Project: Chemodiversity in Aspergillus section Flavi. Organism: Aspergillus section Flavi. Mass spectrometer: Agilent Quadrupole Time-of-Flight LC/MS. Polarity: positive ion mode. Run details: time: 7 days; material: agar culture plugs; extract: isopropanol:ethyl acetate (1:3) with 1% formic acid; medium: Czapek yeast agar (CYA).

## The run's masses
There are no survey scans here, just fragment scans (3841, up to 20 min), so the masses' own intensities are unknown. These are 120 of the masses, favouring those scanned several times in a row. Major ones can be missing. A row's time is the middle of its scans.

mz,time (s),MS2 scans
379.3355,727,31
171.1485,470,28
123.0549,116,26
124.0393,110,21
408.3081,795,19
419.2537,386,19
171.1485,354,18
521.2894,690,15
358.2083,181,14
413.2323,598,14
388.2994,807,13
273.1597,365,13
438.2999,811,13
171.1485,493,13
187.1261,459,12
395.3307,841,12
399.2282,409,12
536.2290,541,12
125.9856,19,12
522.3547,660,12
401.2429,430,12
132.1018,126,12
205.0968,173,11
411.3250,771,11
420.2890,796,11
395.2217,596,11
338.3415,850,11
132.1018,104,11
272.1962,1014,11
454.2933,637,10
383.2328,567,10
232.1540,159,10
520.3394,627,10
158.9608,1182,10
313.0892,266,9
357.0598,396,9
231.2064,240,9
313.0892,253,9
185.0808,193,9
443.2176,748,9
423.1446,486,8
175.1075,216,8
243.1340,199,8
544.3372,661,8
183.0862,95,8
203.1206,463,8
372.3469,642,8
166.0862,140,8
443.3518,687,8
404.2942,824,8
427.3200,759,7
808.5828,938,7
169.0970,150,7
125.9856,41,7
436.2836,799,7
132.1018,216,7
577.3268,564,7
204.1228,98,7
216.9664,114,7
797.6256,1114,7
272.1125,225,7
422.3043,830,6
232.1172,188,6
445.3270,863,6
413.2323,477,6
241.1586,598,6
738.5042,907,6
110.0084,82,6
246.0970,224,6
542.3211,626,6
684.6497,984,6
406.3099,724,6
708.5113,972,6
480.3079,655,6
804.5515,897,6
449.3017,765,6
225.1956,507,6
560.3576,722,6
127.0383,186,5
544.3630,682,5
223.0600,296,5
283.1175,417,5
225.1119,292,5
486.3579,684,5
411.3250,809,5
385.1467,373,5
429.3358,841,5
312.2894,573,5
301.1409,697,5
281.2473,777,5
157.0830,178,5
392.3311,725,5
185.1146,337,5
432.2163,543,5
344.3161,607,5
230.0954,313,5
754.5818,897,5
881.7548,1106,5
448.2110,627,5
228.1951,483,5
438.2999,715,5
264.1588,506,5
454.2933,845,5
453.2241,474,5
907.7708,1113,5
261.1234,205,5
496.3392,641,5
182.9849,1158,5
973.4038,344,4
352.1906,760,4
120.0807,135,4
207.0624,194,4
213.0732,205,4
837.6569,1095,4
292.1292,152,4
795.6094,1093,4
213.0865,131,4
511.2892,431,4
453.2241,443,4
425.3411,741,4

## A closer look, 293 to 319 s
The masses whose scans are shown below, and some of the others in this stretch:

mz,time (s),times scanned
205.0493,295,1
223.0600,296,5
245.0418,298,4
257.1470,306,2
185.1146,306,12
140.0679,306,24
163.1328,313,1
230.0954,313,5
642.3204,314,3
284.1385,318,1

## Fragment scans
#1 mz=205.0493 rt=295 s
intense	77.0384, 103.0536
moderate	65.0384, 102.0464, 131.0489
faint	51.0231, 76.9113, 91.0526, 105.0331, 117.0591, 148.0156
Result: Ion formula C11H9O4+; adduct and structure open.
Peak formulas, by exact mass: 51.0231 C4H3+; 65.0384 C5H5+; 77.0384 C6H5+; 102.0464 C8H6+•; 103.0536 C8H7+; 131.0489 C9H7O+ (loss of C2H2O3)

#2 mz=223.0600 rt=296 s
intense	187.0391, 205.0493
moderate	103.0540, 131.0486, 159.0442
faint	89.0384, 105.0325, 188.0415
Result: Ion C11H11O5+, likely [M+H]+ of C11H10O5; structure open.
Peak formulas, by exact mass: 103.0540 C8H7+; 131.0486 C9H7O+ (loss of C2H4O4); 159.0442 C10H7O2+ (loss of CH2O2 + H2O); 187.0391 C11H7O3+ (loss of 2 H2O); 205.0493 C11H9O4+ (loss of H2O)
Candidates for C11H10O5 [M+H]+, with the chance of each: Ochratoxin beta, CC1Cc2ccc(C(=O)O)c(O)c2C(=O)O1 (0.13); 2-Succinylbenzoate, O=C(O)CCC(=O)c1ccccc1C(=O)O (0.06); CC1(O)Cc2c(C(=O)O)ccc(C(=O)O)c21 (0.04); 2-hydroxy-4-prop-2-enylbenzene-1,3-dicarboxylic acid, C=CCc1ccc(C(=O)O)c(O)c1C(=O)O (0.03); 5-hydroxy-2,3-dihydro-1H-indene-4,6-dicarboxylic acid, O=C(O)c1cc2c(c(C(=O)O)c1O)CCC2 (0.03); none of these (0.71)

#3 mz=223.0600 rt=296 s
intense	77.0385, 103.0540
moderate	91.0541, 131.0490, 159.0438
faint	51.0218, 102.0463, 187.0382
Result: Tentatively 2-Succinylbenzoate, O=C(O)CCC(=O)c1ccccc1C(=O)O (C11H10O5, [M+H]+).
Peak formulas, by exact mass: 77.0385 C6H5+; 91.0541 C7H7+; 103.0540 C8H7+; 131.0490 C9H7O+ (loss of C2H4O4); 159.0438 C10H7O2+ (loss of CH2O2 + H2O)
Candidates for C11H10O5 [M+H]+, with the chance of each: 2-Succinylbenzoate, O=C(O)CCC(=O)c1ccccc1C(=O)O (0.63); Ochratoxin beta, CC1Cc2ccc(C(=O)O)c(O)c2C(=O)O1 (0.04); 3-(oxiran-2-ylmethyl)phthalic acid, O=C(O)c1cccc(CC2CO2)c1C(=O)O (0.03); none of these (0.30)

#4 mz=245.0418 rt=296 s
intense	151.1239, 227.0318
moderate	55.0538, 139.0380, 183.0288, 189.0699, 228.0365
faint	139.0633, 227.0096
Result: Elutes with scan 3, and together they fit one molecule, C11H10O5, as [M+H]+ there and [M+Na]+ here. So this ion is probably C11H10NaO5+.
Peak formulas, by exact mass: 55.0538 C4H7+; 139.0380 C7H7O3+; 183.0288 C8H7O5+ (loss of C3H3Na); 227.0318 C11H8NaO4+ (loss of H2O)

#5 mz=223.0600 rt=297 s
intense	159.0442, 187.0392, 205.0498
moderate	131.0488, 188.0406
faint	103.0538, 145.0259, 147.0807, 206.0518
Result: Ion C11H11O5+, likely [M+H]+ of C11H10O5; structure open.
Peak formulas, by exact mass: 103.0538 C8H7+; 131.0488 C9H7O+ (loss of C2H4O4); 159.0442 C10H7O2+ (loss of CH2O2 + H2O); 187.0392 C11H7O3+ (loss of 2 H2O); 205.0498 C11H9O4+ (loss of H2O)
Candidates for C11H10O5 [M+H]+, with the chance of each: Ochratoxin beta, CC1Cc2ccc(C(=O)O)c(O)c2C(=O)O1 (0.13); 2-Succinylbenzoate, O=C(O)CCC(=O)c1ccccc1C(=O)O (0.06); CC1(O)Cc2c(C(=O)O)ccc(C(=O)O)c21 (0.04); 2-hydroxy-4-prop-2-enylbenzene-1,3-dicarboxylic acid, C=CCc1ccc(C(=O)O)c(O)c1C(=O)O (0.03); 5-hydroxy-2,3-dihydro-1H-indene-4,6-dicarboxylic acid, O=C(O)c1cc2c(c(C(=O)O)c1O)CCC2 (0.03); none of these (0.71)

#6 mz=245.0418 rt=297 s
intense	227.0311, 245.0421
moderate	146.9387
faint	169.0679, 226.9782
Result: Elutes with scan 3, and the two masses fit one molecule, C11H10O5, as [M+H]+ there and [M+Na]+ here. So this ion is probably C11H10NaO5+.
Peak formulas, by exact mass: 227.0311 C11H8NaO4+ (loss of H2O); 245.0421 C11H10NaO5+ (precursor)

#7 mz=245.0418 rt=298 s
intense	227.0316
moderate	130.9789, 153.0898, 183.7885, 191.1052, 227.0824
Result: Appears at about the same time as scan 3, and together they fit one molecule, C11H10O5, as [M+H]+ there and [M+Na]+ here. So this ion is probably C11H10NaO5+.
Peak formulas, by exact mass: 227.0316 C11H8NaO4+ (loss of H2O)

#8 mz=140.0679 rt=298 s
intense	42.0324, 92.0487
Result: Ion formula probably C5H11NNaO2+. A better scan would help confirm this.

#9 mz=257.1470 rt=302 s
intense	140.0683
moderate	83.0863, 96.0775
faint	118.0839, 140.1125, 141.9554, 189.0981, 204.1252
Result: Ion formula C10H22N2NaO4+; adduct and structure open.
Peak formulas, by exact mass: 83.0863 C6H11+; 96.0775 C4H11NNa+; 140.0683 C5H11NNaO2+

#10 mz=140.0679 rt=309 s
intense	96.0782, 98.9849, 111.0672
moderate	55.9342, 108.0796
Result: Ion C5H11NNaO2+, likely [M+Na]+ of C5H11NO2; structure open.
Peak formulas, by exact mass: 96.0782 C4H11NNa+ (loss of CO2)
Candidates for C5H11NO2 [M+Na]+, with the chance of each: VALINE, CC(C)C(N)C(=O)O (0.22); none of these (0.78)

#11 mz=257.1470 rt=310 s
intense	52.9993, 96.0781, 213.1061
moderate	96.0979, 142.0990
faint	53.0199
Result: Ion formula probably C10H22N2NaO4+.
Peak formulas, by exact mass: 52.9993 CH2NaO+; 96.0781 C4H11NNa+

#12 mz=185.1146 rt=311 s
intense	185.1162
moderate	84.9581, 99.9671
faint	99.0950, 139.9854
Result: Likely inorganic or metal-containing ion. A better scan would help confirm this.

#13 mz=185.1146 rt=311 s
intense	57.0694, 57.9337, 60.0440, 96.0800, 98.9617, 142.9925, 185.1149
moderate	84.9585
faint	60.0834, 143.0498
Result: Likely inorganic or metal-containing ion. A better scan would help confirm this.

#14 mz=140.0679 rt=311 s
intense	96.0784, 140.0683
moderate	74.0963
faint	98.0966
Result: Ion C5H11NNaO2+, likely [M+Na]+ of C5H11NO2; structure open.
Peak formulas, by exact mass: 96.0784 C4H11NNa+ (loss of CO2); 140.0683 C5H11NNaO2+ (precursor)

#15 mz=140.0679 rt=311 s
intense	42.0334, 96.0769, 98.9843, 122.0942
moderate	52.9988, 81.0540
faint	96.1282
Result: Ion formula C5H11NNaO2+; adduct and structure open. A better scan would help confirm this.

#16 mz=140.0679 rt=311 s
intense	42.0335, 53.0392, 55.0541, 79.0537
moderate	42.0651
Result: Ion formula probably C5H11NNaO2+. A better scan would help confirm this.
Peak formulas, by exact mass: 42.0335 C2H4N+ (loss of C3H7NaO2); 53.0392 C4H5+; 55.0541 C4H7+ (loss of CH4NNaO2)

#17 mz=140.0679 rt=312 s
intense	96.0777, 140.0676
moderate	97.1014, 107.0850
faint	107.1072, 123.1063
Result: Ion formula probably C5H11NNaO2+.
Peak formulas, by exact mass: 96.0777 C4H11NNa+ (loss of CO2); 140.0676 C5H11NNaO2+ (precursor)

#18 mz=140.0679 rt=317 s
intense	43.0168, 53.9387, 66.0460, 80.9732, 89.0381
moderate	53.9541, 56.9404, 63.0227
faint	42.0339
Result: Ion formula probably C5H11NNaO2+. A better scan would help confirm this. Some main peaks are unassigned, so the spectrum may be mixed.

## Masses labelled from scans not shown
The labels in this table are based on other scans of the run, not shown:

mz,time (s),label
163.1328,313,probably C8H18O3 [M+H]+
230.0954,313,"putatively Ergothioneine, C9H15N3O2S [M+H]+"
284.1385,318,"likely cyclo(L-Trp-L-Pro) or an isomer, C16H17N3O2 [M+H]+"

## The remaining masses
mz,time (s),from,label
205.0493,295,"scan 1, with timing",probably [M+H-H2O]+ of the molecule that gives 223.0600 (tentatively 2-Succinylbenzoate)
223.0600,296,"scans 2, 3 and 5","tentatively 2-Succinylbenzoate, C11H10O5 [M+H]+"
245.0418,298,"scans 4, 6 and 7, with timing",probably [M+Na]+ of the molecule that gives 223.0600 (tentatively 2-Succinylbenzoate)
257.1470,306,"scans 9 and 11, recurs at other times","C10H22N2NaO4+ (perhaps background, or a peak's tail)"
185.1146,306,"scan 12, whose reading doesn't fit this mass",not assigned
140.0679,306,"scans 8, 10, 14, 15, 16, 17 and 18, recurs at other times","probably C5H11NO2 [M+Na]+ (perhaps background, or a peak's tail)"
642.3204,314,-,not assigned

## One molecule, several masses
- At 296 s, 3 masses probably come from one molecule, tentatively 2-Succinylbenzoate (C11H10O5): 223.0600 [M+H]+, 245.0418 [M+Na]+ and 205.0493 [M+H-H2O]+.